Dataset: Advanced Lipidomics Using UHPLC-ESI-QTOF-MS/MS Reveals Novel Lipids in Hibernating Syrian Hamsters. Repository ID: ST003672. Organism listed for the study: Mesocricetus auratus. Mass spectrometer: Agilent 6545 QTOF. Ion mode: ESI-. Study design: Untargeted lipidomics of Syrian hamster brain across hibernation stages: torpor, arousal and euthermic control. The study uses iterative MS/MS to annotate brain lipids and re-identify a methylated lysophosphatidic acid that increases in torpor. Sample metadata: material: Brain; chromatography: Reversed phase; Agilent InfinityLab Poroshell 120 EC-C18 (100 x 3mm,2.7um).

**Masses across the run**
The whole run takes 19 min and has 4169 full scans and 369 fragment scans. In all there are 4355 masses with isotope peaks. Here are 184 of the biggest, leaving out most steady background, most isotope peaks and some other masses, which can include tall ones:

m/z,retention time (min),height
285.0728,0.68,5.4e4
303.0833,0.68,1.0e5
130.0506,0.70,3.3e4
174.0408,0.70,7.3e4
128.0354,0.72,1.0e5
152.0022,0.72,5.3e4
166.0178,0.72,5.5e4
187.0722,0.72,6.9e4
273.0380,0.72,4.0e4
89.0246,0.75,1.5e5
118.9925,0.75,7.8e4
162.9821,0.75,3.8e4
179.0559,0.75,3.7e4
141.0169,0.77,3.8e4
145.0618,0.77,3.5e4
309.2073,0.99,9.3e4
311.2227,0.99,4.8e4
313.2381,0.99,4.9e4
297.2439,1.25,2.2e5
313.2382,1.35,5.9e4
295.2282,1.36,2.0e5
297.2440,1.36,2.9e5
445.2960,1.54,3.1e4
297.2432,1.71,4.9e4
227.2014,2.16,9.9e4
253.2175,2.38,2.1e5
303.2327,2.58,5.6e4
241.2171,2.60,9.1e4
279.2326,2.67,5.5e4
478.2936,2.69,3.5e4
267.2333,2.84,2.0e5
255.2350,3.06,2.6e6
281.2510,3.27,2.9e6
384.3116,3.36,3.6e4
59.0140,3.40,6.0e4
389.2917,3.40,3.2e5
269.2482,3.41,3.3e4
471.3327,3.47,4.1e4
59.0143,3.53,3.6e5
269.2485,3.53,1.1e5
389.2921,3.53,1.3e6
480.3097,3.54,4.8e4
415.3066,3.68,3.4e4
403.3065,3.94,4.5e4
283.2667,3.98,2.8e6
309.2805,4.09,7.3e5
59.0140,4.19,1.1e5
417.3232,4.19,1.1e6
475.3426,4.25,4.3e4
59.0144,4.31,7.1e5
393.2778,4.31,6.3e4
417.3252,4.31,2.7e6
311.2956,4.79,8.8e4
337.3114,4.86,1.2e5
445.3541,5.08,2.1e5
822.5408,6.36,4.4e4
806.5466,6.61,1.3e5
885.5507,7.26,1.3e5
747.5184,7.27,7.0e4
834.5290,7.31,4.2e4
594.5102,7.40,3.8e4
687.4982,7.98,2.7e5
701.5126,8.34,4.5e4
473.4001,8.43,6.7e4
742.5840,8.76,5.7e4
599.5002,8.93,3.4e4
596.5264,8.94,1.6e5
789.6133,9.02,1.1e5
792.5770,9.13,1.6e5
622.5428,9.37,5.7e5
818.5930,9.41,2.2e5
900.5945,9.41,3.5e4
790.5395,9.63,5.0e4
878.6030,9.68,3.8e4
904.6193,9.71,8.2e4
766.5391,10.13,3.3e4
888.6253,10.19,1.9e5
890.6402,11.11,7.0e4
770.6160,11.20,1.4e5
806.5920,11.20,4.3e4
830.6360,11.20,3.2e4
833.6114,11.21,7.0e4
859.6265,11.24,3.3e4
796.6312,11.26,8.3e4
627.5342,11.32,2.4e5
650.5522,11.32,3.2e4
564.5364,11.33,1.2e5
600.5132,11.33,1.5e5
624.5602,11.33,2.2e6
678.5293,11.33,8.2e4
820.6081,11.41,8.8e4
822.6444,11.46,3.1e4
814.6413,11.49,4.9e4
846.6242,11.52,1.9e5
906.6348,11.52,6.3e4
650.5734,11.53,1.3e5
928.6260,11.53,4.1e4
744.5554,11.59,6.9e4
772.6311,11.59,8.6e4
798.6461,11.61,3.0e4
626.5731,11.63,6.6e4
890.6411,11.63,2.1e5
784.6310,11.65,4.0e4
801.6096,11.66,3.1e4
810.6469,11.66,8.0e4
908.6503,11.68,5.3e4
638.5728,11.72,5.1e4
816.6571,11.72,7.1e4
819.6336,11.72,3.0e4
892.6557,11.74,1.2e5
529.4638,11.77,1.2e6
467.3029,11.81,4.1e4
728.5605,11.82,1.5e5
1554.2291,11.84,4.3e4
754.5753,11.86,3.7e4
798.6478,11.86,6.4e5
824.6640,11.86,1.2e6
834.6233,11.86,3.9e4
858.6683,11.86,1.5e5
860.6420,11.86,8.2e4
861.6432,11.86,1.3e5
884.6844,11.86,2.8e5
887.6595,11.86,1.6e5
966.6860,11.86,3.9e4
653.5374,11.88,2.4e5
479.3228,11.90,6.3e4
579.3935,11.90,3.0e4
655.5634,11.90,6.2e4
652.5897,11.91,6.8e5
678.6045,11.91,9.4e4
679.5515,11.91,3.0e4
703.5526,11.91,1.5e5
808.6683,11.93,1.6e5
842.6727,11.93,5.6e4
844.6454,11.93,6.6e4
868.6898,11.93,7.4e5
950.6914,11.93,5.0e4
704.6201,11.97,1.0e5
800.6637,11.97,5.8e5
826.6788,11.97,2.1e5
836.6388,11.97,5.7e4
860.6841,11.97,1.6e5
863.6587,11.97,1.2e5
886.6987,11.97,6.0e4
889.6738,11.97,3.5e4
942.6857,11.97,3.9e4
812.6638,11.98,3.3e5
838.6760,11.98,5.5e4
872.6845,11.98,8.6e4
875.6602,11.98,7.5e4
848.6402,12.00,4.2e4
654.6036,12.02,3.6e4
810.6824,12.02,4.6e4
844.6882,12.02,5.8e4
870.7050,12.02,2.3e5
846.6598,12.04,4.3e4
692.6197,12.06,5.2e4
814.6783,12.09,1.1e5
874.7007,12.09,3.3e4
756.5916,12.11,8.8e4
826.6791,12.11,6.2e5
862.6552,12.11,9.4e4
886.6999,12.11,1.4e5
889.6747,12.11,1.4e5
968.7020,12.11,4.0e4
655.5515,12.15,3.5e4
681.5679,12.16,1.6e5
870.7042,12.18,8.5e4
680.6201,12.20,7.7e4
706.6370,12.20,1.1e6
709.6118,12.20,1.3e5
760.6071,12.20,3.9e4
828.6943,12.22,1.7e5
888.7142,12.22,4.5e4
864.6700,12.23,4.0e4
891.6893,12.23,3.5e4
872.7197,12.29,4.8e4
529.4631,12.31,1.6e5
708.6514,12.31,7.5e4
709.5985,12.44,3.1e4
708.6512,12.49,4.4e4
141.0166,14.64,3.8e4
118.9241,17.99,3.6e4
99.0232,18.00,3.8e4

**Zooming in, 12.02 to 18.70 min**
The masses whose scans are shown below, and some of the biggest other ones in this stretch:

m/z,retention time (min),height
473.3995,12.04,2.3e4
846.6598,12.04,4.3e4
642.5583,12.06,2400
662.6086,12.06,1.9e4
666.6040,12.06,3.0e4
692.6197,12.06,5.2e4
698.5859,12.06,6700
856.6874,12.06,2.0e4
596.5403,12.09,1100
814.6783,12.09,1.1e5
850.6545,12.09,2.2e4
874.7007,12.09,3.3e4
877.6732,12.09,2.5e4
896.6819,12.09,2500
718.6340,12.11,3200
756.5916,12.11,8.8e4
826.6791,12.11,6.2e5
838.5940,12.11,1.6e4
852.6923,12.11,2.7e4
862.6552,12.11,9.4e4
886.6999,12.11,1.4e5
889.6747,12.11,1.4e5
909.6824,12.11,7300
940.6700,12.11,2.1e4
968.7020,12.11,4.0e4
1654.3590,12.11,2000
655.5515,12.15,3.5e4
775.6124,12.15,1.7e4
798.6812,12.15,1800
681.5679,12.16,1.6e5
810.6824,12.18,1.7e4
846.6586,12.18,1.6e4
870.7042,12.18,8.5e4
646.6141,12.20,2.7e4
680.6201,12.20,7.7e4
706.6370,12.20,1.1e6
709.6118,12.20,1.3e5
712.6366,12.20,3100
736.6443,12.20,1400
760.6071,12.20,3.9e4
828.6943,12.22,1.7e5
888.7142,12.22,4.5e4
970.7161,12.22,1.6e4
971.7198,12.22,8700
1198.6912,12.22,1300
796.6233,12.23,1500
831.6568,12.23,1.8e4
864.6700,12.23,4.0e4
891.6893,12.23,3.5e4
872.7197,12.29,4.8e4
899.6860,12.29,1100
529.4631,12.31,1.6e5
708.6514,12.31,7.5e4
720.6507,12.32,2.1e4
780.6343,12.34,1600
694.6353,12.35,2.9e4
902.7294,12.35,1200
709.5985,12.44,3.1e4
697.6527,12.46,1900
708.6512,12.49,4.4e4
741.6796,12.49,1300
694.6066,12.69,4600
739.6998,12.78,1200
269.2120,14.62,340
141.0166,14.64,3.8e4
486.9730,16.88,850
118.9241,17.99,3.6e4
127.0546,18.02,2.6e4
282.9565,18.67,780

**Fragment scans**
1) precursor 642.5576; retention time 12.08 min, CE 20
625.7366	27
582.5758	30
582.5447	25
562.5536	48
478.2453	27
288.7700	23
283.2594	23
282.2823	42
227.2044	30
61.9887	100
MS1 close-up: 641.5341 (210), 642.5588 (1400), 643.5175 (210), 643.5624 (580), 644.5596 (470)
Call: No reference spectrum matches. Candidate ion formulas, none certain: C39H77ClNO3- 0.16; C40H72N3O3- 0.10.

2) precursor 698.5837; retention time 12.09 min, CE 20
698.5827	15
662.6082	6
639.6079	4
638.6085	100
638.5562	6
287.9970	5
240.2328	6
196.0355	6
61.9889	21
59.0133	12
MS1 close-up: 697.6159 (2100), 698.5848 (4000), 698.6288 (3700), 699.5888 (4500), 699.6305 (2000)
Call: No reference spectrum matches. No confident formula. Fragments with one fitting formula: 59.0133 C2H3O2-.

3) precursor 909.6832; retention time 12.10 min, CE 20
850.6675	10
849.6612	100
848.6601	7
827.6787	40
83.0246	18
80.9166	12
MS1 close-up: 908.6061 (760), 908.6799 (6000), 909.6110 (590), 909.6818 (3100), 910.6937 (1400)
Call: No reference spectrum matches. No confident formula. Losses from the precursor: C2H4O2 to 849.6612. Fragments with one fitting formula: 83.0246 C3H3N2O-.

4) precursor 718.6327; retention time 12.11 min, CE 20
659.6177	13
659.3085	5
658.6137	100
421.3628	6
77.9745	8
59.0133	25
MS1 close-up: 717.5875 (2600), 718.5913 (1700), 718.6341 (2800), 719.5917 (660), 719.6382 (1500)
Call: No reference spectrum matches. No confident formula. Losses from the precursor: C2H4O2 to 658.6137. Fragments with one fitting formula: 59.0133 C2H3O2-.

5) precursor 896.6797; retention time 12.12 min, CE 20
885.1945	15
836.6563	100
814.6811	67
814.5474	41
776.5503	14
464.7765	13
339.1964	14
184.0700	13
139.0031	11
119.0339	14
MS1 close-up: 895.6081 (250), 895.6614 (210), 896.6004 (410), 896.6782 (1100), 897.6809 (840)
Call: Tentative composition C49H95NNaO11-. This ion alone may not settle the call.
Peak assignments:
- 119.0339: C4H7O4-
- 836.6563: C47H91NNaO9-

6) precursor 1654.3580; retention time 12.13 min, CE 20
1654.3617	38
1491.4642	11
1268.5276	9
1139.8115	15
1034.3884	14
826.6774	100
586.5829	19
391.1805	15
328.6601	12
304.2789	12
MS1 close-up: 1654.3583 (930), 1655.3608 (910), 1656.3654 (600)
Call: Tentative composition C96H185N2O18-. This ion alone may not settle the call. Some main peaks are unassigned, so the spectrum may be mixed.

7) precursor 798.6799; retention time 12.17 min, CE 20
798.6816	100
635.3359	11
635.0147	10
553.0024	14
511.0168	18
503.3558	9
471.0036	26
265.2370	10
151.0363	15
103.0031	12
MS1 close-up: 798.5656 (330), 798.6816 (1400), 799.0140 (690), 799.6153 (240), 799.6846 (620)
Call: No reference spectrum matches. No confident formula. Fragments with one fitting formula: 103.0031 C3H3O4-.

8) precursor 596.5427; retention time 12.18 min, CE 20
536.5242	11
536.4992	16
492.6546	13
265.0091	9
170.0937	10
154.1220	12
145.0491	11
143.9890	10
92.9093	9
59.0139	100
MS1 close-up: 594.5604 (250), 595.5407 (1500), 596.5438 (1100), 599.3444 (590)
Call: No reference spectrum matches. No confident formula. Losses from the precursor: C2H4O2 to 536.5242. Fragments with one fitting formula: 59.0139 C2H3O2-.

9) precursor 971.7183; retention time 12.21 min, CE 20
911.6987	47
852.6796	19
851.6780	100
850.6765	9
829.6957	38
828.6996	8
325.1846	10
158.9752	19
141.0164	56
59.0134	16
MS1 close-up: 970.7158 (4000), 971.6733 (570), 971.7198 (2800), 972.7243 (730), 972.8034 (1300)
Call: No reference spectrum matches. No confident formula. Losses from the precursor: C2H4O2 to 911.6987. Fragments with one fitting formula: 59.0134 C2H3O2-.

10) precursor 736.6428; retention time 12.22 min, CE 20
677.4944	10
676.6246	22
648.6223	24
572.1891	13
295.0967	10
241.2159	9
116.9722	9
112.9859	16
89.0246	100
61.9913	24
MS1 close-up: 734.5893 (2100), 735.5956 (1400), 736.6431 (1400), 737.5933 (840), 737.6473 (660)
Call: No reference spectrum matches. No confident formula. Losses from the precursor: C2H4O2 to 676.6246.

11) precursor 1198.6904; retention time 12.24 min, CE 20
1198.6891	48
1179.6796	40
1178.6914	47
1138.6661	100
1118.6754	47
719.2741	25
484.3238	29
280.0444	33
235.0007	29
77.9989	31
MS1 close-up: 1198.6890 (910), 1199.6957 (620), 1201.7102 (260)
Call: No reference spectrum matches. No confident formula. Losses from the precursor: HF to 1178.6914, C2H4O2 to 1138.6661.

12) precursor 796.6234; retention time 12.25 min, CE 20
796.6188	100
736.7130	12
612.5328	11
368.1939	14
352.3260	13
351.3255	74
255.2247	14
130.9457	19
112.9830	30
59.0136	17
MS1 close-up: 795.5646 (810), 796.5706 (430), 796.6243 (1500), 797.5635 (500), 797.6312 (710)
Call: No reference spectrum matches. No confident formula. Fragments with one fitting formula: 59.0136 C2H3O2-.

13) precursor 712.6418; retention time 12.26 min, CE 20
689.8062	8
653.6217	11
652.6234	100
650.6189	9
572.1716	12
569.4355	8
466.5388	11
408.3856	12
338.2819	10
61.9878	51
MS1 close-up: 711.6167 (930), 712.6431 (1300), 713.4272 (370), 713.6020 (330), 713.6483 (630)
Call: Tentative composition C43H86NO6-.
Peak assignments:
- 408.3856: C26H50NO2-
- 466.5388: C32H68N-
- 652.6234: C41H82NO4-

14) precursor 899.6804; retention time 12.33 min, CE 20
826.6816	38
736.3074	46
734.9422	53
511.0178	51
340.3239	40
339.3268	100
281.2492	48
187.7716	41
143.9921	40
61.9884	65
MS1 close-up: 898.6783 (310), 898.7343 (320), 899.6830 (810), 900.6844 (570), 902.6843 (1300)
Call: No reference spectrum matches. No confident formula.

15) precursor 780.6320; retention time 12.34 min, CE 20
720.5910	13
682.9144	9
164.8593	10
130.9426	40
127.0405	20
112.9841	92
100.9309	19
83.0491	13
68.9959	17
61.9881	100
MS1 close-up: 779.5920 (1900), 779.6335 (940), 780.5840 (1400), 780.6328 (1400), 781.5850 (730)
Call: Tentative composition C44H85F3NO6-. This ion alone may not settle the call.
Peak assignments:
- 68.9959: CF3-
- 83.0491: C5H7O-
- 112.9841: C2F3O2-
- 720.5910: C41H80F2NO6-

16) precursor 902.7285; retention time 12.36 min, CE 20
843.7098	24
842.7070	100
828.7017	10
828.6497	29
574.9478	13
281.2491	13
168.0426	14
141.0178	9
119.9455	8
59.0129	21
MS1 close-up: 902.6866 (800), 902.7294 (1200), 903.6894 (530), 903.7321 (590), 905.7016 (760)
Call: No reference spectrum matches. No confident formula. Losses from the precursor: C2H4O2 to 842.7070. Fragments with one fitting formula: 59.0129 C2H3O2-.

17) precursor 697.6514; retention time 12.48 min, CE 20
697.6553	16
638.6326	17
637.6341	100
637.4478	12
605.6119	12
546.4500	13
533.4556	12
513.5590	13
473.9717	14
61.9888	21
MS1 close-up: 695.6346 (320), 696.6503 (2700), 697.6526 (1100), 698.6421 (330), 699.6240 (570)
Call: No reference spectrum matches. Candidate ion formulas, none certain: C47H85O3- 0.18; C42H85N2O5- 0.10. Losses from the precursor: C2H4O2 to 637.6341.

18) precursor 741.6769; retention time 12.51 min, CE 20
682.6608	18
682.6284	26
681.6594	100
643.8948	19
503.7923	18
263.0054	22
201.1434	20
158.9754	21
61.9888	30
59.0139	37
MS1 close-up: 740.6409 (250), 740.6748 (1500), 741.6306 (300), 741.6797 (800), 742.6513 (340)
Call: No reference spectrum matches. No confident formula. Losses from the precursor: C2H4O2 to 681.6594. Fragments with one fitting formula: 59.0139 C2H3O2-.

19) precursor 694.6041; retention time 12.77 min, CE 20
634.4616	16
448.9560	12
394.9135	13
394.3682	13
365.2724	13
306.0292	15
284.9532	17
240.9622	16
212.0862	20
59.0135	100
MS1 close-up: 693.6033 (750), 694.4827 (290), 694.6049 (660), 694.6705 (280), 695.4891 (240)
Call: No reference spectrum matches. Candidate ion formulas, none certain: C42H80NO6- 0.12. Fragments with one fitting formula: 59.0135 C2H3O2-. The spectrum may be mixed.

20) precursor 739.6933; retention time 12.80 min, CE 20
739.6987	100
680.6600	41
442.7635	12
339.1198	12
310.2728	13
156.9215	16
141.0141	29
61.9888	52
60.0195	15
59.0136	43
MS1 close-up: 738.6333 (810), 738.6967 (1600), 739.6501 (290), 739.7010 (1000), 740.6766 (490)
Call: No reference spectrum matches. No confident formula. Fragments with one fitting formula: 59.0136 C2H3O2-.

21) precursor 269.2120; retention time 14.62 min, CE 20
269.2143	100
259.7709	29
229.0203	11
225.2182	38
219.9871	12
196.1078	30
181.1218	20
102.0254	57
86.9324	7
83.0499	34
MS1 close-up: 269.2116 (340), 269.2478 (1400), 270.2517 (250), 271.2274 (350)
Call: Tentative composition C16H29O3-. This spectrum alone may not be enough to confirm it. The spectrum may be mixed.

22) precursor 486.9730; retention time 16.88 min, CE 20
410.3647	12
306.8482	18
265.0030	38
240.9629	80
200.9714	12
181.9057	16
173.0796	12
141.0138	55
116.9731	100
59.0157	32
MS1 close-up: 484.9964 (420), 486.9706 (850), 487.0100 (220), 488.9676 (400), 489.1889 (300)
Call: Reads as inorganic or metal-containing ion.

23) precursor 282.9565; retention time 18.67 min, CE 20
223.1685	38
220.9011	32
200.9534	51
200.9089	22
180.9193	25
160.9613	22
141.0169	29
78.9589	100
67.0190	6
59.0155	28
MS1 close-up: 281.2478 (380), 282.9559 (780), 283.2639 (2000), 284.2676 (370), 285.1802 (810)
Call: Reads as inorganic or metal-containing ion. The spectrum may be mixed.

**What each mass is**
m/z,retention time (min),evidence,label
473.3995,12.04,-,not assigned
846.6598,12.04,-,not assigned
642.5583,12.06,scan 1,not assigned
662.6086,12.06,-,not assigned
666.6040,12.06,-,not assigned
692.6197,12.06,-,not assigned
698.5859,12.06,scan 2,not assigned
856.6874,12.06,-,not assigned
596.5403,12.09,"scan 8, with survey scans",probably an isotope peak of 595.5406
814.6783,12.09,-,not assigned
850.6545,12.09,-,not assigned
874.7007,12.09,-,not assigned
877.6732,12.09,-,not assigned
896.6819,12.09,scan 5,tentatively C49H95NNaO11-
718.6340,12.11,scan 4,not assigned
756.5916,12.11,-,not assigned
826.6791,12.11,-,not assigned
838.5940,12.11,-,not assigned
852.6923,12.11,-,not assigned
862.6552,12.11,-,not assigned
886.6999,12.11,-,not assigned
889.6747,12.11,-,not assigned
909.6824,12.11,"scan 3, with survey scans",probably an isotope peak of 908.6803
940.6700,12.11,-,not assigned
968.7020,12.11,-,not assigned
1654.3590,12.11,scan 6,tentatively C96H185N2O18- (the spectrum may be mixed)
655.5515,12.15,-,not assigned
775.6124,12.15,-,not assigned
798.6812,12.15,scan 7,not assigned
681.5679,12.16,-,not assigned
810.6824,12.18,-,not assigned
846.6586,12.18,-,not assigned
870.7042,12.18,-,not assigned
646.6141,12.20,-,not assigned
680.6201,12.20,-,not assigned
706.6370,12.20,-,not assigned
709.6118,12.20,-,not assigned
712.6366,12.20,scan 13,tentatively C43H86NO6-
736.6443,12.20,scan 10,not assigned
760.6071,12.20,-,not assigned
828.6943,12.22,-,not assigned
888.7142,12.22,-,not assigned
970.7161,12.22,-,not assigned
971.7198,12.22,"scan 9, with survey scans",probably an isotope peak of 970.7161
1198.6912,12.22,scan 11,not assigned
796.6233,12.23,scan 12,not assigned
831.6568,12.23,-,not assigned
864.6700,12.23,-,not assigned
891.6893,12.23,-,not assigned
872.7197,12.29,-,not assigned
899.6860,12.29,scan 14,not assigned
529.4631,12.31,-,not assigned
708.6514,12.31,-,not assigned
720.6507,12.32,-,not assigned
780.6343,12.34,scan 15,tentatively C44H85F3NO6-
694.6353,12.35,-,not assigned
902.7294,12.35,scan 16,not assigned
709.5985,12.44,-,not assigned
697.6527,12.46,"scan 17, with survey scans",probably an isotope peak of 696.6503
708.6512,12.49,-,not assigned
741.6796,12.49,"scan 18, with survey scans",probably an isotope peak of 740.6762
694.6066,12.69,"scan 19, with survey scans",probably an isotope peak of 693.6030
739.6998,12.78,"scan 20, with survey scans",probably an isotope peak of 738.6964
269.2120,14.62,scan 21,tentatively C16H29O3- (the spectrum may be mixed)
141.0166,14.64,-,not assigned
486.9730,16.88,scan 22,probably an inorganic or metal-containing ion
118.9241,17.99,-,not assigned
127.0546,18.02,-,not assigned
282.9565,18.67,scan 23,probably an inorganic or metal-containing ion